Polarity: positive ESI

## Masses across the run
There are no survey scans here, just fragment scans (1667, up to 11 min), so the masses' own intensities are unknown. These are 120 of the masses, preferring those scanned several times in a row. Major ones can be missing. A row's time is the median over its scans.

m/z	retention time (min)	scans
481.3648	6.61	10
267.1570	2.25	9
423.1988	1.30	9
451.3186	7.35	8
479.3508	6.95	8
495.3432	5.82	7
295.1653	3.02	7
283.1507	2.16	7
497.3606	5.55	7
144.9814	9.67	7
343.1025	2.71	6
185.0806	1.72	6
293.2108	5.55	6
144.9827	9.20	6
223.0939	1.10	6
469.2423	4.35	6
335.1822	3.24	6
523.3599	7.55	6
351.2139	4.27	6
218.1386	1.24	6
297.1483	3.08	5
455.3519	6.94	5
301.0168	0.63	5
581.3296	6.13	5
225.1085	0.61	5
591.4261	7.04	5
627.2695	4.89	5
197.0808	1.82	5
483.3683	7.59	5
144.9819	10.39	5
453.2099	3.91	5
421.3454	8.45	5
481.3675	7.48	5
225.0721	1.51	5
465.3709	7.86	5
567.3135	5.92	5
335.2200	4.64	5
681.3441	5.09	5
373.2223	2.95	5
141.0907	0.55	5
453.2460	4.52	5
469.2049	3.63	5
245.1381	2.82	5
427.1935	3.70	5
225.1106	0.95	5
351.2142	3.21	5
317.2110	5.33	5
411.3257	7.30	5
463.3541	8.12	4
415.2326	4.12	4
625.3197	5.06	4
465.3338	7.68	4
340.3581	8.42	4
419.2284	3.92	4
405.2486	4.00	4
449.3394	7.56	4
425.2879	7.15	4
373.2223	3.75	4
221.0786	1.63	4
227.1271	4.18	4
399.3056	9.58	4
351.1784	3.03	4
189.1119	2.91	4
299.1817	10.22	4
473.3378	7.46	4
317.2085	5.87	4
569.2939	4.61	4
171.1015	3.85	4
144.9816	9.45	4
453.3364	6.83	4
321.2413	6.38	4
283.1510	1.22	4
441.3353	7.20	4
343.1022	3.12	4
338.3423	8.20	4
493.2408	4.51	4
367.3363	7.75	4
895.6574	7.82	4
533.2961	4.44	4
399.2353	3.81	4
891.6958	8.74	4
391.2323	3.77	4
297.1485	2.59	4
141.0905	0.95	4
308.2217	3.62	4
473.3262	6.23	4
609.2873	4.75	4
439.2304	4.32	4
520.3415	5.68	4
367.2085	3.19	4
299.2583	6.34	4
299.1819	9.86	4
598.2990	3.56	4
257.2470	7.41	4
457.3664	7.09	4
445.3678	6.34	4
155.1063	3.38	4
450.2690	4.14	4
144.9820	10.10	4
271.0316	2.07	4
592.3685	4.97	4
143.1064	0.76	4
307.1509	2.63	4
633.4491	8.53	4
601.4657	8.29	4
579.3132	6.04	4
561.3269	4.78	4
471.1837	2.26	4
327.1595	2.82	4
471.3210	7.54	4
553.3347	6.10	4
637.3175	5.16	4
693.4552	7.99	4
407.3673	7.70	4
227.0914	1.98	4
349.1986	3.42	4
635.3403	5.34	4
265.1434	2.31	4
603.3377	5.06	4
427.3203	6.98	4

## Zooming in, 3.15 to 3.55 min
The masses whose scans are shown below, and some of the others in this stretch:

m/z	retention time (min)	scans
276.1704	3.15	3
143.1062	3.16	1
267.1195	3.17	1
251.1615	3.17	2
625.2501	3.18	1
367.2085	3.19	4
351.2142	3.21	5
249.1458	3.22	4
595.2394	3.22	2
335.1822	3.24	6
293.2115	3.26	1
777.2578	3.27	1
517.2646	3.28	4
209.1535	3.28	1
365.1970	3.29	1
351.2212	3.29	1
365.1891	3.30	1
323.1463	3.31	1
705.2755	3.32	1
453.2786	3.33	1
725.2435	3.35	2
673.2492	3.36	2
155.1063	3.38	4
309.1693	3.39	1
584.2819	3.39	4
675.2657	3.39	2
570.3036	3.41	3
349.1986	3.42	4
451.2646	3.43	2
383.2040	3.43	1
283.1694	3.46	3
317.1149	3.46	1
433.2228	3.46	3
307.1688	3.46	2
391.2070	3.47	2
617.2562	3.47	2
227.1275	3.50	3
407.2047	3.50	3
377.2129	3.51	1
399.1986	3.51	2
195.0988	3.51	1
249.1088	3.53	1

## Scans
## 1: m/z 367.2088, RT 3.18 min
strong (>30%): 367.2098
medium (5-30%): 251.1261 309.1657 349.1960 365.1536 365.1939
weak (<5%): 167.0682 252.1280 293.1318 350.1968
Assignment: Tentative composition C18H32NaO6+.

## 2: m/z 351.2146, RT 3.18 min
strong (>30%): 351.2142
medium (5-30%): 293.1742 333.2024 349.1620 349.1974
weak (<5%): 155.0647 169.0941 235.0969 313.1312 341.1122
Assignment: Tentative composition C20H31O5+. A better scan would help confirm this.

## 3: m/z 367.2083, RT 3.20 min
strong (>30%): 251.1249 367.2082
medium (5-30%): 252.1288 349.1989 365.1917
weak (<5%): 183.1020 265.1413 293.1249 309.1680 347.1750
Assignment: C18H32NaO6+; most likely C18H32O6 as [M+Na]+. No structure assigned. A better scan would help confirm this.
Peaks:
183.1020: C10H15O3+
251.1249: C12H20NaO4+
265.1413: C13H22NaO4+
349.1989: C18H30NaO5+
367.2082: C18H32NaO6+ (precursor)

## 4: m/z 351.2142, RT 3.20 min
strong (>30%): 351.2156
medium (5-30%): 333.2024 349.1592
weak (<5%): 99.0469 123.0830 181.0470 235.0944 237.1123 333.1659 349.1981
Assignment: Mass differences fit H2O to 333.2024.

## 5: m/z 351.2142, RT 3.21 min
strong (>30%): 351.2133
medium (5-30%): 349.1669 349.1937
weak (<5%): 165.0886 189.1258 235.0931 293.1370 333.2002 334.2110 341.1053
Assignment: Tentative composition C18H32NaO5+. The call may need more than this one scan.

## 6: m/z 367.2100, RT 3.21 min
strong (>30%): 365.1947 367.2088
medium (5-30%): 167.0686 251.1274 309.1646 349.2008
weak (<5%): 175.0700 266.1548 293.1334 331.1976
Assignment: The ion is C18H32NaO6+. A better scan would help confirm this.

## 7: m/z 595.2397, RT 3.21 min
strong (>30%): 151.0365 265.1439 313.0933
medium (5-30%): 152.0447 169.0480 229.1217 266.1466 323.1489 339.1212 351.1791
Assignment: The ion is C29H39O13+. A better scan would help confirm this.

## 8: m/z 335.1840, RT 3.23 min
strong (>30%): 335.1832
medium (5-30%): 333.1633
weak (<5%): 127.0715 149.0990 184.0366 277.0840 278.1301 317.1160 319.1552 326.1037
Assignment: Tentative composition C17H28NaO5+. A better scan would help confirm this.

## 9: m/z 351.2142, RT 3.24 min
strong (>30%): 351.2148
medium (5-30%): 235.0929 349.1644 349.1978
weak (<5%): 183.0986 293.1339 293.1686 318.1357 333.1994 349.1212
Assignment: Tentative composition C18H32NaO5+. The call may need more than this one scan.

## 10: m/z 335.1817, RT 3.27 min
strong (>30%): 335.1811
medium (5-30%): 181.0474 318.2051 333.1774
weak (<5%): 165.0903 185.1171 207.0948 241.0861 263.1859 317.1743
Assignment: Unassigned.

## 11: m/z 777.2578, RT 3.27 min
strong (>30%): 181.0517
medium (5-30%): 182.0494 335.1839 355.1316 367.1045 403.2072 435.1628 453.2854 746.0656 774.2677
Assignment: Tentative composition C37H45O18+. A better scan would help confirm this. Some main peaks are unassigned, so the spectrum may be mixed.

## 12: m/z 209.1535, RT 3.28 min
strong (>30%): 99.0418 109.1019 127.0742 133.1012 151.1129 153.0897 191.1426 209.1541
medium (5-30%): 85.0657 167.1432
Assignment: The ion is C13H21O2+.

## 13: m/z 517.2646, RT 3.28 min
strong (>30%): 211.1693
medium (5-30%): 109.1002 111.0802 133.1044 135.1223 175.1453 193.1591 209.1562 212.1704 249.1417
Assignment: C25H41O11+; most likely C25H40O11 as [M+H]+. No structure assigned. Likely class: Fatty Acyls.
Peaks:
109.1002: C8H13+
111.0802: C7H11O+
193.1591: C13H21O+
211.1693: C13H23O2+

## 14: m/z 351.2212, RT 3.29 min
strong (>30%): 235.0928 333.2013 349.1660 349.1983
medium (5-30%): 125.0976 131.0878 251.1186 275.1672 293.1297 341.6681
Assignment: No annotation.

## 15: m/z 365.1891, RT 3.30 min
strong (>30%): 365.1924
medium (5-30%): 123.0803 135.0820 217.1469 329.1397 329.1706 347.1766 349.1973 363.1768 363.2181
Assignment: By mass alone: 123.0803 C8H11O+.

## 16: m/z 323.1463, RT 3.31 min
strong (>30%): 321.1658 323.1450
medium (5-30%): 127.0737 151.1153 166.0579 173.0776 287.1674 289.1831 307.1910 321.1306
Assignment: Tentative composition C15H24NaO6+.

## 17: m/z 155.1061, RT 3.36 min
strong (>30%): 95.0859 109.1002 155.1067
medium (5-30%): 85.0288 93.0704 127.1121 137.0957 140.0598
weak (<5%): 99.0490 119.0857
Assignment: C9H15O2+; most likely C9H14O2 as [M+H]+. No structure assigned. Likely class: Lactones.
Candidates for C9H14O2 [M+H]+, with the chance of each:
Octahydrocoumarin, trans-(-)-, O=C1CCC2CCCCC2O1 (33%)
5-pent-1-enyloxolan-2-one, CCCC=CC1CCC(=O)O1 (18%)
5-(3-methylbut-1-enyl)oxolan-2-one, CC(C)C=CC1CCC(=O)O1 (5%)
5-(2,2-dimethylcyclopropyl)oxolan-2-one, CC1(C)CC1C1CCC(=O)O1 (3%)
other (41%)
Peaks:
85.0288: C4H5O2+
93.0704: C7H9+
95.0859: C7H11+
109.1002: C8H13+
119.0857: C9H11+
127.1121: C8H15O+
137.0957: C9H13O+
155.1067: C9H15O2+ (precursor)

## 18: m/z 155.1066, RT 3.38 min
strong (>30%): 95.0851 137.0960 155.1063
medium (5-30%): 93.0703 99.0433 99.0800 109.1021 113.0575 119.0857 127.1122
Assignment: C9H15O2+; most likely C9H14O2 as [M+H]+. No structure assigned.
Candidates for C9H14O2 [M+H]+, with the chance of each:
5-pent-1-enyloxolan-2-one, CCCC=CC1CCC(=O)O1 (14%)
5-(3-methylbut-1-enyl)oxolan-2-one, CC(C)C=CC1CCC(=O)O1 (4%)
other (82%)
Peaks:
93.0703: C7H9+
95.0851: C7H11+
99.0433: C5H7O2+
99.0800: C6H11O+
119.0857: C9H11+
127.1122: C8H15O+
137.0960: C9H13O+
155.1063: C9H15O2+ (precursor)

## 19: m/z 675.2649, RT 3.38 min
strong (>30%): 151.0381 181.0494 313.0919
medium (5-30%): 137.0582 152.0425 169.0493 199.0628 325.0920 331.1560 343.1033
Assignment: Tentatively COc1cc(CC(CO)C(CO)Cc2ccc(OC3OC(COC(=O)c4ccc(O)c(OC)c4)C(O)C(O)C3O)c(OC)c2)ccc1O or a related isomer (C34H42O14, [M+H]+). Likely class: Lignan glycosides.
Peaks:
151.0381: C8H7O3+
169.0493: C8H9O4+
181.0494: C9H9O4+
313.0919: C14H17O8+
325.0920: C15H17O8+
343.1033: C15H19O9+

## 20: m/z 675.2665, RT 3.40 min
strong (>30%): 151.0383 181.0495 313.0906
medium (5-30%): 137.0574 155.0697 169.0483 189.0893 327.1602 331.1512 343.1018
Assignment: Tentatively COc1cc(CC(CO)C(CO)Cc2ccc(OC3OC(COC(=O)c4ccc(O)c(OC)c4)C(O)C(O)C3O)c(OC)c2)ccc1O or a related isomer (C34H42O14, [M+H]+). Likely class: Lignan glycosides.
Peaks:
151.0383: C8H7O3+
155.0697: C8H11O3+
169.0483: C8H9O4+
181.0495: C9H9O4+
313.0906: C14H17O8+
343.1018: C15H19O9+

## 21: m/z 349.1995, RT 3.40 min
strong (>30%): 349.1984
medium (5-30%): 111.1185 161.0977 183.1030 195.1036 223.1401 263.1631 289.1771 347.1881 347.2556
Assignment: Tentative composition C20H29O5+. A better scan would help confirm this.

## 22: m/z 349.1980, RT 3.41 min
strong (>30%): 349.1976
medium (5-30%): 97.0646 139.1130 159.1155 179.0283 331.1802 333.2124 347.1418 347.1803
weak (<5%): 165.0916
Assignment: By mass alone: 97.0646 C6H9O+.

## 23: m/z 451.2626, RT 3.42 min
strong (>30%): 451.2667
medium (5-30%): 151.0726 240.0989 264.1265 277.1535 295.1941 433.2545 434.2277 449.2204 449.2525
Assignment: Unassigned.

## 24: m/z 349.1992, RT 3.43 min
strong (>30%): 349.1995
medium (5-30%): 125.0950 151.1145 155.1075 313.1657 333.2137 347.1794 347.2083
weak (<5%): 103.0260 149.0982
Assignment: Tentative composition C20H29O5+. A better scan would help confirm this.

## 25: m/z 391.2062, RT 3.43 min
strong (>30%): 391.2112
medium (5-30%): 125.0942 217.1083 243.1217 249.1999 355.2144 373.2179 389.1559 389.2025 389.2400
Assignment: No annotation.

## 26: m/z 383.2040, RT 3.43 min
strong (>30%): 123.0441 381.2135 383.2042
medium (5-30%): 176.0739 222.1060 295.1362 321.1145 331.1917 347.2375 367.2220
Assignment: By mass alone: 123.0441 C7H7O2+.

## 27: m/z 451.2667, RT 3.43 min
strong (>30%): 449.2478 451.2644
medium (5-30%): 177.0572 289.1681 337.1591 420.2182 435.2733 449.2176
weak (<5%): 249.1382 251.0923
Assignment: Tentative composition C23H40NaO7+.

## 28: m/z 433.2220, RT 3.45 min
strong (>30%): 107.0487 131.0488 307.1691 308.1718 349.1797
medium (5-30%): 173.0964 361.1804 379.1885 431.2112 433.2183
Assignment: Tentative composition C24H33O7+.
Peaks:
107.0487: C7H7O+
131.0488: C9H7O+
173.0964: C12H13O+
307.1691: C21H23O2+
349.1797: C23H25O3+
361.1804: C24H25O3+
379.1885: C24H27O4+

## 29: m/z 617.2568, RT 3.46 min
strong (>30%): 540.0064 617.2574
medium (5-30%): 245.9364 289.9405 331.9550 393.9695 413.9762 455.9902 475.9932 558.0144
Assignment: Tentative composition C30H42NaO12+. A better scan would help confirm this. Some main peaks are unassigned, so the spectrum may be mixed.

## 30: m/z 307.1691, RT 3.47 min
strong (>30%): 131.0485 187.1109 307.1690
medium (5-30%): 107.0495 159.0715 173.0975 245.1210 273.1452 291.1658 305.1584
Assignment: Tentative composition C21H23O2+. A better scan would help confirm this.

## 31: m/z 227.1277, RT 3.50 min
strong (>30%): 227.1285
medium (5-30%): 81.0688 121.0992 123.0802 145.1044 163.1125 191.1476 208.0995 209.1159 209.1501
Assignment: The ion is C12H19O4+.

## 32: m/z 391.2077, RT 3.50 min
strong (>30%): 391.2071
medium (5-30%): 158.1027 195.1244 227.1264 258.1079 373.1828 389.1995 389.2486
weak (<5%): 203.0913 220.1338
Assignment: Tentative composition C20H32NaO6+. A better scan would help confirm this.

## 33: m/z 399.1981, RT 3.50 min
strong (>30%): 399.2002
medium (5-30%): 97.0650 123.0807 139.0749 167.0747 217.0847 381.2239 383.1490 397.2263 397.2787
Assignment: By mass alone: 123.0807 C8H11O+, 97.0650 C6H9O+.

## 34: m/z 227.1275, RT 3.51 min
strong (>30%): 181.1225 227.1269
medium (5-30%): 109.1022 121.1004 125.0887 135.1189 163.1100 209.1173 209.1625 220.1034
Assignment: The ion is C12H19O4+.

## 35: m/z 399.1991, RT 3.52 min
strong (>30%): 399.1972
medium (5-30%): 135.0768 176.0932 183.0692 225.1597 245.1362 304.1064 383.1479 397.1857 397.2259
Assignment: No annotation.

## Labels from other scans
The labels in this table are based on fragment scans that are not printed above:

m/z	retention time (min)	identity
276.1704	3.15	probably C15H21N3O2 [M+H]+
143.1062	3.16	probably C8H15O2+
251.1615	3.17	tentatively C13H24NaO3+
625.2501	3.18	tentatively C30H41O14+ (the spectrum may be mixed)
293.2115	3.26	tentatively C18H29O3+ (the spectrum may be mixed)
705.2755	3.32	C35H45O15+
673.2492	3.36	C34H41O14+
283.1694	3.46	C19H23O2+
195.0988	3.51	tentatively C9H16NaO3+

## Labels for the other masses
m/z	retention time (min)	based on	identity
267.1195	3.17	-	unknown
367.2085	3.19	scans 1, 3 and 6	probably C18H32O6 [M+Na]+
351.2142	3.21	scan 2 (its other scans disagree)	tentatively C20H31O5+
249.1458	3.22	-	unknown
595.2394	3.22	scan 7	probably C29H39O13+
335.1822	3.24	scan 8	tentatively C17H28NaO5+
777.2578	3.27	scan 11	tentatively C37H45O18+ (the spectrum may be mixed)
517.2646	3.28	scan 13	probably C25H40O11 [M+H]+
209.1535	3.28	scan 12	probably C13H21O2+
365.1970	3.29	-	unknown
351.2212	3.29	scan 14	unknown
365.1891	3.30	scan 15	unknown
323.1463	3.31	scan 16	tentatively C15H24NaO6+
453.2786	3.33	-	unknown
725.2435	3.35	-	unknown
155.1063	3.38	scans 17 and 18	probably C9H14O2 [M+H]+
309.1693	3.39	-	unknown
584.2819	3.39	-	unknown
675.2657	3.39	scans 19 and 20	tentatively COc1cc(CC(CO)C(CO)Cc2ccc(OC3OC(COC(=O)c4ccc(O)c(OC)c4)C(O)C(O)C3O)c(OC)c2)ccc1O or an isomer, C34H42O14 [M+H]+
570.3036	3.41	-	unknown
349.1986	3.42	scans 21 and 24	tentatively C20H29O5+
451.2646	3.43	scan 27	tentatively C23H40NaO7+
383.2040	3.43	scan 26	unknown
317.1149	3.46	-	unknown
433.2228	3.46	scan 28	tentatively C24H33O7+
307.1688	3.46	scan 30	tentatively C21H23O2+
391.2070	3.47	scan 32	tentatively C20H32NaO6+
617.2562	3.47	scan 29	tentatively C30H42NaO12+ (the spectrum may be mixed)
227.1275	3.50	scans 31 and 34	probably C12H19O4+
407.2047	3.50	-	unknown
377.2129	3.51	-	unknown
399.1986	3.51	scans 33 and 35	unknown
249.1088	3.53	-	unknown